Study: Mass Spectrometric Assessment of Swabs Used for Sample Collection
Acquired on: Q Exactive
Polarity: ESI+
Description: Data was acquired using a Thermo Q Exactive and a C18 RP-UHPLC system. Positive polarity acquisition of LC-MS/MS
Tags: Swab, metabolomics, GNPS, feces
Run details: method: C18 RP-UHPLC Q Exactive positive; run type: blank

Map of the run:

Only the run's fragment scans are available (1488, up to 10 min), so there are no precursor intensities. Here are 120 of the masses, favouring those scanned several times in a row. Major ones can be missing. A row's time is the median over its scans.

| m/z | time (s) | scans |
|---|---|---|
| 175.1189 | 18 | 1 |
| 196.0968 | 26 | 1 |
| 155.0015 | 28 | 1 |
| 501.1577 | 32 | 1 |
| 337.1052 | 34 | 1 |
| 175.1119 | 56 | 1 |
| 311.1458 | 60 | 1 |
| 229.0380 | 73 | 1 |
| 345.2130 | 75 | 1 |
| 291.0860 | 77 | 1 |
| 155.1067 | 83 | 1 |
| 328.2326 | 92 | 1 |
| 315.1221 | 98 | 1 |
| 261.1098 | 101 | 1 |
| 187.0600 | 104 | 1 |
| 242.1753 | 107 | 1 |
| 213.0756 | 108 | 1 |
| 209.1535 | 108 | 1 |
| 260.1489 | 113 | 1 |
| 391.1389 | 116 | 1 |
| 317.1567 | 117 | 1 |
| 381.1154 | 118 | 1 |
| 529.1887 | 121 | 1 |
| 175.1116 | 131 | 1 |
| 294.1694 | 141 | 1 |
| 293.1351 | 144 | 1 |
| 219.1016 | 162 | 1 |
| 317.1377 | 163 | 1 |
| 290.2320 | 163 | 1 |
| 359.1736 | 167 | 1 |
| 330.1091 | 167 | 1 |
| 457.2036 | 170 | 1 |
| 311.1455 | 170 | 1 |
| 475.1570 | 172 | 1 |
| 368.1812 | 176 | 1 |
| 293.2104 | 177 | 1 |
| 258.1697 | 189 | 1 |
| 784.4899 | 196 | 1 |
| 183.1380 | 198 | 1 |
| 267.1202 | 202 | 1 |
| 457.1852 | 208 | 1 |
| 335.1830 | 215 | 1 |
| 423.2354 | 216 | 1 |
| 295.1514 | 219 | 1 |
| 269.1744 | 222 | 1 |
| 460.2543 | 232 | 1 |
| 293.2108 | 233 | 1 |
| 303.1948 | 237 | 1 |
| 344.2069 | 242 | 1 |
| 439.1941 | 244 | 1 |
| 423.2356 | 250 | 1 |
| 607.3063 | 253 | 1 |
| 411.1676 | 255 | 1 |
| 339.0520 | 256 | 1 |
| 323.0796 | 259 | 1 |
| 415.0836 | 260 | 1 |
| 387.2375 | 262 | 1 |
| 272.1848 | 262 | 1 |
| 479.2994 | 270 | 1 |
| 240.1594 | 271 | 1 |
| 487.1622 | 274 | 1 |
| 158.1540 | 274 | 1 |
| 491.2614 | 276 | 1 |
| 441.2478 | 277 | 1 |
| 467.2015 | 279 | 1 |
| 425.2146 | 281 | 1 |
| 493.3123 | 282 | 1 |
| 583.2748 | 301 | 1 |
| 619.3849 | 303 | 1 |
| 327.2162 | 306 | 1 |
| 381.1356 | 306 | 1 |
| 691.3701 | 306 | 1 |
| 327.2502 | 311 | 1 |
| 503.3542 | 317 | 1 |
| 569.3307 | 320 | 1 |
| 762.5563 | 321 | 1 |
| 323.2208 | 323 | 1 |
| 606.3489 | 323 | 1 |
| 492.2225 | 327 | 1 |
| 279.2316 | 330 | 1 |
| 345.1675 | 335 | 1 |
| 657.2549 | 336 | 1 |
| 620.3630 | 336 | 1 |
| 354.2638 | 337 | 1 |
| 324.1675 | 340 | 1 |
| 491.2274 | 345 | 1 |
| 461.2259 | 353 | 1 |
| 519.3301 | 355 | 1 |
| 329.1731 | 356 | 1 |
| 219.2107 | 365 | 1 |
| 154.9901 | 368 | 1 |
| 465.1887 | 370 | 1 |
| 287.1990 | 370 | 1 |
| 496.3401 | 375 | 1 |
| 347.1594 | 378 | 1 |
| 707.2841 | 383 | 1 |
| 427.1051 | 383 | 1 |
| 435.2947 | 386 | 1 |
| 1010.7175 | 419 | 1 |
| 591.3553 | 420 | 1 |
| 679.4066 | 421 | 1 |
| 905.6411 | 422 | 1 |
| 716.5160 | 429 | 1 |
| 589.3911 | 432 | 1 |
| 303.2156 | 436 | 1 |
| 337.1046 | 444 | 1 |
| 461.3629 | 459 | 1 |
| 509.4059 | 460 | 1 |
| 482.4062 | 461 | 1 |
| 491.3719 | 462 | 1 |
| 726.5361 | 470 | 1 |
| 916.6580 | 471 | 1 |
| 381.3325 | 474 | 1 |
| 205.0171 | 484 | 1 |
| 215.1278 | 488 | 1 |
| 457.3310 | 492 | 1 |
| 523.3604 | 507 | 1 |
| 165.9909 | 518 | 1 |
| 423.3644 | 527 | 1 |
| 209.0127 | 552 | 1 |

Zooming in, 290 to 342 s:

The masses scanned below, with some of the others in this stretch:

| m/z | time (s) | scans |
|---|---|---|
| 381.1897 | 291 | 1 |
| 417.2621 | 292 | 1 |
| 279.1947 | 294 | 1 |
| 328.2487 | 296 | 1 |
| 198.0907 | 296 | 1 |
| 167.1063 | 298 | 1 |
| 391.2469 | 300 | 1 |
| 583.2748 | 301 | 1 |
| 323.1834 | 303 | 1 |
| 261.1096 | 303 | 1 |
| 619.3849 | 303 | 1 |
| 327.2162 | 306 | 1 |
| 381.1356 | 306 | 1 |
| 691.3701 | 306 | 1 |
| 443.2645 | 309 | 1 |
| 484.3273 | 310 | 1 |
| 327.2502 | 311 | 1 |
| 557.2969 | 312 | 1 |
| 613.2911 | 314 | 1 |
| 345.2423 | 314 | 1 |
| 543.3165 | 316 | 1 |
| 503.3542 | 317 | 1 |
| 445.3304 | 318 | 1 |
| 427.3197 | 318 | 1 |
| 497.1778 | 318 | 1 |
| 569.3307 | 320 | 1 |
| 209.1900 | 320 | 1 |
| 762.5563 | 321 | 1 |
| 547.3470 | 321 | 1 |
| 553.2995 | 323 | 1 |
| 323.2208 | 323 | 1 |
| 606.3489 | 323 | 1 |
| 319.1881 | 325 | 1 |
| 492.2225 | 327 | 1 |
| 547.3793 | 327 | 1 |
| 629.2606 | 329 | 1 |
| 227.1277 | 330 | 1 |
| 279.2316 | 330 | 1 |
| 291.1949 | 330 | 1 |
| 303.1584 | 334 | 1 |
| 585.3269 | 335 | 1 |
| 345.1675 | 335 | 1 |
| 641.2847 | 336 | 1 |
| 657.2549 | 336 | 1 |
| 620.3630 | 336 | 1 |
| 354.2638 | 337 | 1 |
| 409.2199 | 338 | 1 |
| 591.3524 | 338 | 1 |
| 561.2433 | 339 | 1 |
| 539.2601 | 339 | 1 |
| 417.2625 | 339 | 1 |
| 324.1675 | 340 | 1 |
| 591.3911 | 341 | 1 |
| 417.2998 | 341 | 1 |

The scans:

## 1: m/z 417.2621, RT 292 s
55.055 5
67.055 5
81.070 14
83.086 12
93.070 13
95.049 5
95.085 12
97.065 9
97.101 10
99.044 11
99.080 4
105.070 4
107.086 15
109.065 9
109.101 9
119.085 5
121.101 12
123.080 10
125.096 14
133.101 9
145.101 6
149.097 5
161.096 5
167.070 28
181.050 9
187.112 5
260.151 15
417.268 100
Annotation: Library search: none. No formula scored well. Low-mass fragments fit 149.097 C10H13O+, 145.101 C11H13+, 133.101 C10H13+, 121.101 C9H13+, 119.085 C9H11+, 109.101 C8H13+, 109.065 C7H9O+, 107.086 C8H11+, 105.070 C8H9+, 99.080 C6H11O+, 99.044 C5H7O2+, 97.101 C7H13+, 97.065 C6H9O+, 95.085 C7H11+, 95.049 C6H7O+, 93.070 C7H9+, 83.086 C6H11+, 81.070 C6H9+, 67.055 C5H7+, 55.055 C4H7+.

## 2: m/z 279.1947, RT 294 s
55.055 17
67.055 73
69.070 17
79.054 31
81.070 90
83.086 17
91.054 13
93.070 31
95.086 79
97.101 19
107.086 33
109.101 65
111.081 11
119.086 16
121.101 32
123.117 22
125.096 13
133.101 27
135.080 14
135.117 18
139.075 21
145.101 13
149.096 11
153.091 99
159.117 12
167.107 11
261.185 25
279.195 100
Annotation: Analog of FA 18:4; mass difference +1.9793, +O -CH2. Formula C17H26O3, [M+H]+. Treat the relationship as a lead only.
Annotated peaks:
55.055 = C4H7+
67.055 = C5H7+
69.070 = C5H9+
79.054 = C6H7+
81.070 = C6H9+
83.086 = C6H11+
91.054 = C7H7+
93.070 = C7H9+
95.086 = C7H11+
97.101 = C7H13+
107.086 = C8H11+
109.101 = C8H13+
111.081 = C7H11O+
119.086 = C9H11+
121.101 = C9H13+
123.117 = C9H15+
133.101 = C10H13+
135.080 = C9H11O+
135.117 = C10H15+
139.075 = C8H11O2+
145.101 = C11H13+
149.096 = C10H13O+
153.091 = C9H13O2+
159.117 = C12H15+
167.107 = C10H15O2+
261.185 = C17H25O2+ (loss of H2O)
279.195 = precursor

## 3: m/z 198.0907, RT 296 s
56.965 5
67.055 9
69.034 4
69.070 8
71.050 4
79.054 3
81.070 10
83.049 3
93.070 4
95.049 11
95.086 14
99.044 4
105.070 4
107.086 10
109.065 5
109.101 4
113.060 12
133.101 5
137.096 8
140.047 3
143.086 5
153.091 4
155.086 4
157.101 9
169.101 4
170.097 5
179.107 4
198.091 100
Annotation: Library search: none. No formula scored well. Neutral losses: CO to 170.097, HNCO to 155.086. Low-mass fragments fit 170.097 C12H12N+, 155.086 C12H11+, 153.091 C9H13O2+, 143.086 C11H11+, 133.101 C10H13+, 109.065 C7H9O+, 107.086 C8H11+, 105.070 C8H9+, 95.086 C7H11+, 95.049 C6H7O+, 93.070 C7H9+, 83.049 C5H7O+, 81.070 C6H9+, 79.054 C6H7+, 71.050 C4H7O+, 69.070 C5H9+, 69.034 C4H5O+, 67.055 C5H7+.

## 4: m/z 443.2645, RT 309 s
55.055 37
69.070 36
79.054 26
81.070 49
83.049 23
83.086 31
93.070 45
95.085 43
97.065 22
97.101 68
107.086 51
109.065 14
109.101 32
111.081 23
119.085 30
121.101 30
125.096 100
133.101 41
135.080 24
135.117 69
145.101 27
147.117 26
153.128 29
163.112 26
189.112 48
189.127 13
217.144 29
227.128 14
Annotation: Composition C23H39O8+; not identified further.
Annotated peaks:
55.055 = C4H7+
69.070 = C5H9+
79.054 = C6H7+
81.070 = C6H9+
83.049 = C5H7O+
83.086 = C6H11+
93.070 = C7H9+
95.085 = C7H11+
97.065 = C6H9O+
97.101 = C7H13+
107.086 = C8H11+
109.065 = C7H9O+
109.101 = C8H13+
111.081 = C7H11O+
119.085 = C9H11+
121.101 = C9H13+
133.101 = C10H13+
135.080 = C9H11O+
135.117 = C10H15+
145.101 = C11H13+
147.117 = C11H15+
153.128 = C10H17O+
163.112 = C11H15O+
189.112 = C9H17O4+
189.127 = C13H17O+
217.144 = C11H21O4+
227.128 = C12H19O4+

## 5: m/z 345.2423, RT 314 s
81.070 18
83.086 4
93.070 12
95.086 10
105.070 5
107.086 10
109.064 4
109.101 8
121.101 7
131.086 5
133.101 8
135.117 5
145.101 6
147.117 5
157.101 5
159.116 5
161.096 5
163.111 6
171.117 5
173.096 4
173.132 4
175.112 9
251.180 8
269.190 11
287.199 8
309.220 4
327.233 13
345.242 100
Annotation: Composition C22H33O3+; not identified further.
Annotated peaks:
81.070 = C6H9+
83.086 = C6H11+
93.070 = C7H9+
95.086 = C7H11+
105.070 = C8H9+
107.086 = C8H11+
109.064 = C7H9O+
109.101 = C8H13+
121.101 = C9H13+
131.086 = C10H11+
133.101 = C10H13+
135.117 = C10H15+
145.101 = C11H13+
147.117 = C11H15+
157.101 = C12H13+
159.116 = C12H15+
161.096 = C11H13O+
163.111 = C11H15O+
171.117 = C13H15+
173.096 = C12H13O+
173.132 = C13H17+
175.112 = C12H15O+
251.180 = C19H23+
269.190 = C19H25O+ (loss of C3H8O2)
327.233 = C22H31O2+ (loss of H2O)
345.242 = precursor
Ranked candidates for C22H32O3 [M+H]+:
8% CC(C=O)C1CCC2C3C(=O)C=C4CC(O)CCC4(C)C3CCC12C (in silico)
3% CC(C=O)C1CCC2C3=CC=C4CC(O)(O)CCC4(C)C3CCC21C
3% CC(C=O)C1CCC2C3=CC=C4CCCC(O)(O)C4(C)C3CCC21C
86% not listed

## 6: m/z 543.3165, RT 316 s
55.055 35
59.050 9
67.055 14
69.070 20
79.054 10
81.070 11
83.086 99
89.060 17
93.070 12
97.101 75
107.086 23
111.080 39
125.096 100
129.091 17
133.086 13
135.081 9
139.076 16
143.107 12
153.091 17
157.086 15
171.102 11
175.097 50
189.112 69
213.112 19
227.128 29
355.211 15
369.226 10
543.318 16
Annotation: Best ion formula, uncertain: C28H47O10+. This ion alone may not settle the call.
Annotated peaks:
55.055 = C4H7+
59.050 = C3H7O+
67.055 = C5H7+
69.070 = C5H9+
79.054 = C6H7+
81.070 = C6H9+
83.086 = C6H11+
89.060 = C4H9O2+
93.070 = C7H9+
97.101 = C7H13+
107.086 = C8H11+
111.080 = C7H11O+
129.091 = C7H13O2+
133.086 = C6H13O3+
135.081 = C9H11O+
139.076 = C8H11O2+
143.107 = C8H15O2+
153.091 = C9H13O2+
157.086 = C8H13O3+
171.102 = C9H15O3+
175.097 = C8H15O4+
189.112 = C9H17O4+
213.112 = C11H17O4+
227.128 = C12H19O4+
355.211 = C19H31O6+
369.226 = C20H33O6+
543.318 = precursor

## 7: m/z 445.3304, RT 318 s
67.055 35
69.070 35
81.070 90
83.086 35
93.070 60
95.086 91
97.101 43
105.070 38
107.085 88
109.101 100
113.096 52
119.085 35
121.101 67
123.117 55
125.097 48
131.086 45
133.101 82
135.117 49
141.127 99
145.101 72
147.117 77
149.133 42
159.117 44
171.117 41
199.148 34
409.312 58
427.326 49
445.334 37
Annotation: Level 3: related to the [M+H-H2O]+ ion of cholestan-6-oxo-3,5-diol (LMST01010126), CC(C)CCCC(C)C1CCC2C3CC(=O)C4(O)CC(O)CCC4(C)C3CCC12C, with +CO2 (+43.9898 Da). That gives C28H45O4+. The scaffold is a hypothesis.
Annotated peaks:
67.055 = C5H7+
69.070 = C5H9+
81.070 = C6H9+
83.086 = C6H11+
93.070 = C7H9+
95.086 = C7H11+
97.101 = C7H13+
105.070 = C8H9+
107.085 = C8H11+
109.101 = C8H13+
119.085 = C9H11+
121.101 = C9H13+
123.117 = C9H15+
131.086 = C10H11+
133.101 = C10H13+
135.117 = C10H15+
145.101 = C11H13+
147.117 = C11H15+
149.133 = C11H17+
159.117 = C12H15+
171.117 = C13H15+
199.148 = C15H19+
409.312 = C28H41O2+ (loss of 2 H2O)
445.334 = precursor

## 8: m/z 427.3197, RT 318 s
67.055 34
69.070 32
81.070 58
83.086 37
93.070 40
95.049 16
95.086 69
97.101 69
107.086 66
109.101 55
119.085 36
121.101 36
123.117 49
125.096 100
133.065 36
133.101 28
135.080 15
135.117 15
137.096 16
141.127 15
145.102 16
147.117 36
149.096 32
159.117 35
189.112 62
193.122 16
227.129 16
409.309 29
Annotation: Composition C28H43O3+; not identified further.
Annotated peaks:
67.055 = C5H7+
69.070 = C5H9+
81.070 = C6H9+
83.086 = C6H11+
93.070 = C7H9+
95.049 = C6H7O+
95.086 = C7H11+
97.101 = C7H13+
107.086 = C8H11+
109.101 = C8H13+
119.085 = C9H11+
121.101 = C9H13+
123.117 = C9H15+
133.065 = C9H9O+
133.101 = C10H13+
135.080 = C9H11O+
135.117 = C10H15+
137.096 = C9H13O+
141.127 = C9H17O+
145.102 = C11H13+
147.117 = C11H15+
149.096 = C10H13O+
159.117 = C12H15+
193.122 = C12H17O2+
409.309 = C28H41O2+ (loss of H2O)

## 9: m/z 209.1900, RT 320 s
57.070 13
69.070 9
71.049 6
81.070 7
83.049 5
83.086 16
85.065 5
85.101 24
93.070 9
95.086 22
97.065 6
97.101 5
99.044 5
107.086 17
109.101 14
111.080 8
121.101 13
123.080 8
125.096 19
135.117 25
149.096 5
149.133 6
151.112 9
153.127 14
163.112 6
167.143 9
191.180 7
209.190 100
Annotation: Composition C14H25O+; not identified further.
Annotated peaks:
57.070 = C4H9+
69.070 = C5H9+
71.049 = C4H7O+
81.070 = C6H9+
83.049 = C5H7O+
83.086 = C6H11+
85.065 = C5H9O+
85.101 = C6H13+
93.070 = C7H9+
95.086 = C7H11+
97.065 = C6H9O+
97.101 = C7H13+
107.086 = C8H11+
109.101 = C8H13+
111.080 = C7H11O+ (loss of C7H14)
121.101 = C9H13+ (loss of C5H12O)
135.117 = C10H15+ (loss of C4H10O)
149.133 = C11H17+ (loss of C3H8O)
151.112 = C10H15O+ (loss of C4H10)
153.127 = C10H17O+ (loss of C4H8)
167.143 = C11H19O+ (loss of C3H6)
191.180 = C14H23+ (loss of H2O)
209.190 = precursor

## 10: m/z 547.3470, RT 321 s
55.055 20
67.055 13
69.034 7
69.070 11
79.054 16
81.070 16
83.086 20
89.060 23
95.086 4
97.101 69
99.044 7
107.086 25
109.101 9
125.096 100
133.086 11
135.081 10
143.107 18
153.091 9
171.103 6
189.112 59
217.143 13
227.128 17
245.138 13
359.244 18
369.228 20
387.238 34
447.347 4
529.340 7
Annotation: Likely formula C28H50O10 ([M+H]+, ion C28H51O10+).
Annotated peaks:
55.055 = C4H7+
67.055 = C5H7+
69.034 = C4H5O+
69.070 = C5H9+
79.054 = C6H7+
81.070 = C6H9+
83.086 = C6H11+
89.060 = C4H9O2+
95.086 = C7H11+
97.101 = C7H13+
99.044 = C5H7O2+
107.086 = C8H11+
109.101 = C8H13+
133.086 = C6H13O3+
135.081 = C9H11O+
143.107 = C8H15O2+
153.091 = C9H13O2+
189.112 = C9H17O4+
217.143 = C11H21O4+
227.128 = C12H19O4+
245.138 = C12H21O5+
359.244 = C19H35O6+
369.228 = C20H33O6+
387.238 = C20H35O7+

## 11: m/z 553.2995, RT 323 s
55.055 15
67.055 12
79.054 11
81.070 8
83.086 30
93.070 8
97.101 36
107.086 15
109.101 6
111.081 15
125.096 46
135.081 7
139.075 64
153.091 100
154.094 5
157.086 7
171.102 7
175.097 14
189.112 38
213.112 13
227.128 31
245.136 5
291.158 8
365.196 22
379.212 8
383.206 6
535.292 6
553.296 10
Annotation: Best ion formula, uncertain: C29H45O10+. This ion alone may not settle the call.
Annotated peaks:
55.055 = C4H7+
67.055 = C5H7+
79.054 = C6H7+
81.070 = C6H9+
83.086 = C6H11+
93.070 = C7H9+
97.101 = C7H13+
107.086 = C8H11+
109.101 = C8H13+
111.081 = C7H11O+
135.081 = C9H11O+
139.075 = C8H11O2+
153.091 = C9H13O2+
157.086 = C8H13O3+
171.102 = C9H15O3+
175.097 = C8H15O4+
189.112 = C9H17O4+
213.112 = C11H17O4+
227.128 = C12H19O4+
291.158 = C17H23O4+
365.196 = C20H29O6+
379.212 = C21H31O6+
383.206 = C20H31O7+
535.292 = C29H43O9+ (loss of H2O)
553.296 = precursor

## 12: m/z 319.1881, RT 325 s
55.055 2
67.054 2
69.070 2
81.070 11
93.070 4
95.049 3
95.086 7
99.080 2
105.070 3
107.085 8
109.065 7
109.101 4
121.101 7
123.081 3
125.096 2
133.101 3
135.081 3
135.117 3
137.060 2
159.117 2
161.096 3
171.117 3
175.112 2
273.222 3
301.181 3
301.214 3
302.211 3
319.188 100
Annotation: Composition C17H28NaO4+; not identified further. This ion alone may not settle the call.
Annotated peaks:
55.055 = C4H7+
67.054 = C5H7+
69.070 = C5H9+
81.070 = C6H9+
93.070 = C7H9+
95.049 = C6H7O+
95.086 = C7H11+
99.080 = C6H11O+
105.070 = C8H9+
107.085 = C8H11+
109.065 = C7H9O+
109.101 = C8H13+
121.101 = C9H13+
133.101 = C10H13+
135.081 = C9H11O+
135.117 = C10H15+
137.060 = C8H9O2+
159.117 = C12H15+
161.096 = C11H13O+
171.117 = C13H15+
175.112 = C12H15O+
319.188 = precursor

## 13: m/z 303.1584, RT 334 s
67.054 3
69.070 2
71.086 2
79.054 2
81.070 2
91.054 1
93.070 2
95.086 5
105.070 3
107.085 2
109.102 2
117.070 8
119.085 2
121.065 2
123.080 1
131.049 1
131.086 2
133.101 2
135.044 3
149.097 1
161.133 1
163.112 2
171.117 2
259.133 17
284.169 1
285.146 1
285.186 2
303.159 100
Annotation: Best ion formula, uncertain: C18H23O4+.
Annotated peaks:
67.054 = C5H7+
69.070 = C5H9+
71.086 = C5H11+
79.054 = C6H7+
81.070 = C6H9+
91.054 = C7H7+
93.070 = C7H9+
95.086 = C7H11+
105.070 = C8H9+
107.085 = C8H11+
109.102 = C8H13+
117.070 = C9H9+
119.085 = C9H11+
121.065 = C8H9O+
131.049 = C9H7O+
131.086 = C10H11+
133.101 = C10H13+
135.044 = C8H7O2+
149.097 = C10H13O+
161.133 = C12H17+
163.112 = C11H15O+
171.117 = C13H15+
259.133 = C16H19O3+ (loss of C2H4O)
303.159 = precursor

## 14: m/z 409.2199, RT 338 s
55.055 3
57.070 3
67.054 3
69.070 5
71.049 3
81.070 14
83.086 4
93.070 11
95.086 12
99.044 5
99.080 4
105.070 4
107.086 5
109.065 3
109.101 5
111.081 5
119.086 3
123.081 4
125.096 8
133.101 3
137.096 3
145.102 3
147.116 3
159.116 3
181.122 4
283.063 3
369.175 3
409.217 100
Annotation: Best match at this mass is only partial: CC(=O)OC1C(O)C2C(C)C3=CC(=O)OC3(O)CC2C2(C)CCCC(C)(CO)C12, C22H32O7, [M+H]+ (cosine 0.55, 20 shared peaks). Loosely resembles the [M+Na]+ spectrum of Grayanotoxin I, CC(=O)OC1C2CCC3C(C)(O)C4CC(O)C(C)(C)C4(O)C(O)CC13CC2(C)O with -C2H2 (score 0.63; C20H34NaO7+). Formula candidates: C20H34NaO7+ 0.12. Low-mass fragments fit 159.116 C12H15+, 147.116 C11H15+, 145.102 C11H13+, 137.096 C9H13O+, 133.101 C10H13+, 119.086 C9H11+, 111.081 C7H11O+, 109.101 C8H13+, 109.065 C7H9O+, 107.086 C8H11+, 105.070 C8H9+, 99.044 C5H7O2+, 95.086 C7H11+, 93.070 C7H9+, 83.086 C6H11+, 81.070 C6H9+, 71.049 C4H7O+, 69.070 C5H9+, 67.054 C5H7+, 57.070 C4H9+, 55.055 C4H7+.

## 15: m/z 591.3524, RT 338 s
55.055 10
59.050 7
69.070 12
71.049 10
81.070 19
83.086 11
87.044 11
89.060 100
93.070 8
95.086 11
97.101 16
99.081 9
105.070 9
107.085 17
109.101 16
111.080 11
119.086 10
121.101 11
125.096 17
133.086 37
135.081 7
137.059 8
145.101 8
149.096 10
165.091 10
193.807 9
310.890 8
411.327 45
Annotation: Best ion formula, uncertain: C33H51O9+.
Annotated peaks:
55.055 = C4H7+
59.050 = C3H7O+
69.070 = C5H9+
71.049 = C4H7O+
81.070 = C6H9+
83.086 = C6H11+
87.044 = C4H7O2+
93.070 = C7H9+
95.086 = C7H11+
97.101 = C7H13+
99.081 = C6H11O+
105.070 = C8H9+
107.085 = C8H11+
109.101 = C8H13+
111.080 = C7H11O+
119.086 = C9H11+
121.101 = C9H13+
135.081 = C9H11O+
137.059 = C8H9O2+
145.101 = C11H13+
149.096 = C10H13O+
165.091 = C10H13O2+
411.327 = C28H43O2+

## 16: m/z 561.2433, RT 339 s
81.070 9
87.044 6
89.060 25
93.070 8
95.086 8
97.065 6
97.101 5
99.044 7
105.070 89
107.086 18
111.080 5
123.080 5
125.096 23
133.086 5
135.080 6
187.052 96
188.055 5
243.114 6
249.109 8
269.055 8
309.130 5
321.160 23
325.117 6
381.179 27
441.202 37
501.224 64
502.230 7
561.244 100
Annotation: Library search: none. No formula scored well. Neutral losses: C2H4O2 to 501.224. Low-mass fragments fit 135.080 C9H11O+, 107.086 C8H11+, 105.070 C8H9+, 99.044 C5H7O2+, 97.065 C6H9O+, 95.086 C7H11+, 93.070 C7H9+, 89.060 C4H9O2+, 87.044 C4H7O2+, 81.070 C6H9+. Often a marker: 89.060 (polyethylene glycol unit); isomers are possible.

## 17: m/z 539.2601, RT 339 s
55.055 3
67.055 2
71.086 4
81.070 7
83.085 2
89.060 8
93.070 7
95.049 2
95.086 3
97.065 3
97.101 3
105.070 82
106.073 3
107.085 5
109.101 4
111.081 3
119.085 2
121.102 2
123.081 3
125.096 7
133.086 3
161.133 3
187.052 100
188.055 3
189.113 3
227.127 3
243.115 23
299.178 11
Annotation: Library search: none. No formula scored well. Low-mass fragments fit 107.085 C8H11+, 105.070 C8H9+, 93.070 C7H9+, 89.060 C4H9O2+, 81.070 C6H9+.

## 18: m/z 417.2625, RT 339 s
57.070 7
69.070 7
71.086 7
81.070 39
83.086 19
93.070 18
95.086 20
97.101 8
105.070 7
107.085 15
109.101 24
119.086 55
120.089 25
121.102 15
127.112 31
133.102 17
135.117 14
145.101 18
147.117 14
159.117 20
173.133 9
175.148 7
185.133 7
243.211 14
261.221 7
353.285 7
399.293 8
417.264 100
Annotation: Composition C25H37O5+; not identified further.
Annotated peaks:
57.070 = C4H9+
69.070 = C5H9+
71.086 = C5H11+
81.070 = C6H9+
83.086 = C6H11+
93.070 = C7H9+
95.086 = C7H11+
97.101 = C7H13+
105.070 = C8H9+
107.085 = C8H11+
109.101 = C8H13+
119.086 = C9H11+
121.102 = C9H13+
127.112 = C8H15O+
133.102 = C10H13+
135.117 = C10H15+
145.101 = C11H13+
147.117 = C11H15+
159.117 = C12H15+
173.133 = C13H17+
175.148 = C13H19+
185.133 = C14H17+
243.211 = C18H27+
261.221 = C18H29O+
417.264 = precursor
Ranked candidates for C25H36O5 [M+H]+:
40% Pregnenolone succinate, CC(=O)C1CCC2C3CC=C4CC(OC(=O)CCC(=O)O)CCC4(C)C3CCC12C
10% 3alpha-Angeloyloxypterokaurene L3, C=C1CC23CCC4C(C)(C(=O)O)C(OC(=O)C(C)=CC)CCC4(C)C2(O)CCC1C3
50% not listed

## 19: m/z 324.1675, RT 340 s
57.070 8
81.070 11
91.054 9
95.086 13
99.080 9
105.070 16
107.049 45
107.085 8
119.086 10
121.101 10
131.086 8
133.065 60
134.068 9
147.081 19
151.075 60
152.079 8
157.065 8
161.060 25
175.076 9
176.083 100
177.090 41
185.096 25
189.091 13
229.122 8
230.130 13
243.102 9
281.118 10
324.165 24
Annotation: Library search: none. No formula scored well. Low-mass fragments fit 131.086 C10H11+, 121.101 C9H13+, 119.086 C9H11+, 107.085 C8H11+, 107.049 C7H7O+, 105.070 C8H9+, 99.080 C6H11O+, 95.086 C7H11+, 91.054 C7H7+, 81.070 C6H9+, 57.070 C4H9+.

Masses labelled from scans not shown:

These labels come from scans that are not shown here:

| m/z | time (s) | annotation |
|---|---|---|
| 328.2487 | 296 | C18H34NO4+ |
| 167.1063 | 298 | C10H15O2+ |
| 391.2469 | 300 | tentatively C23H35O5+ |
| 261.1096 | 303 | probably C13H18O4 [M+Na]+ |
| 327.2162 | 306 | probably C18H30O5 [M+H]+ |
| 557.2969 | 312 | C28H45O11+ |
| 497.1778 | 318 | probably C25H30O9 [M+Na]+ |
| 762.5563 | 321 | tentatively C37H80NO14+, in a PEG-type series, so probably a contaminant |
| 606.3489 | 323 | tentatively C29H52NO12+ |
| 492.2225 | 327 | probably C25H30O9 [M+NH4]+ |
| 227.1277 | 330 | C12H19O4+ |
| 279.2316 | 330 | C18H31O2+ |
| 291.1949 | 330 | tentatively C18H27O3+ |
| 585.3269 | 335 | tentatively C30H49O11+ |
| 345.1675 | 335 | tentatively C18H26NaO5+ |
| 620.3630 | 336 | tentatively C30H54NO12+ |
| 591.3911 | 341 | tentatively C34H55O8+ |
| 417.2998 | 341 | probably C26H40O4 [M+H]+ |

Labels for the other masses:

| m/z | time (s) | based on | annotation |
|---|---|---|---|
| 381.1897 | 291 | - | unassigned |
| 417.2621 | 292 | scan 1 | unassigned |
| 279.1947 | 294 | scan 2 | probably C17H26O3 [M+H]+ |
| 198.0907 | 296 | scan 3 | unassigned |
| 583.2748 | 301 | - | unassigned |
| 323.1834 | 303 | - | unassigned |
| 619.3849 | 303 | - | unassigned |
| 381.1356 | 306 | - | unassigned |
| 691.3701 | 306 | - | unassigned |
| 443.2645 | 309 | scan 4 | C23H39O8+ |
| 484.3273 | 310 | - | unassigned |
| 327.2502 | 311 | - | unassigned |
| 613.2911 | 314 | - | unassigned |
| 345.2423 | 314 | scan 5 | C22H33O3+ |
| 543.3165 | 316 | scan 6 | tentatively C28H47O10+ |
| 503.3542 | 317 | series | probably a PEG-type polymer or detergent, one of a series 44.026 Da apart in neutral mass |
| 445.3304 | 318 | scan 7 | C28H45O4+ |
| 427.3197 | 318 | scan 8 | C28H43O3+ |
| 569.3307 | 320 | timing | probably [M+Na]+ of the molecule that gives 547.3470 (C28H50O10) |
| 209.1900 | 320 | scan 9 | C14H25O+ |
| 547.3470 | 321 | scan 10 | probably C28H50O10 [M+H]+ |
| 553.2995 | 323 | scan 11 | tentatively C29H45O10+ |
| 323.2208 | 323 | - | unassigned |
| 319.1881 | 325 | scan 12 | probably C17H28NaO4+ |
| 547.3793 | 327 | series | probably a PEG-type polymer or detergent, one of a series 44.026 Da apart in neutral mass |
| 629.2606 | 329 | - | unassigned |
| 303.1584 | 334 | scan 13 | tentatively C18H23O4+ |
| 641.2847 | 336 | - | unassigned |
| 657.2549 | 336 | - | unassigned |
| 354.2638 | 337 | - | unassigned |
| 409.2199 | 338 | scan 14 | unassigned |
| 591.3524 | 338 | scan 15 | tentatively C33H51O9+ |
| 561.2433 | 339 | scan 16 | unassigned |
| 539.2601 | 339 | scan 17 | unassigned |
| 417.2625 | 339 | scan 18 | C25H37O5+ |
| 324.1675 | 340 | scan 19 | unassigned |

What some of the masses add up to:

- At 321 s, 2 masses probably come from one molecule, C28H50O10: 547.3470 [M+H]+ and 569.3307 [M+Na]+.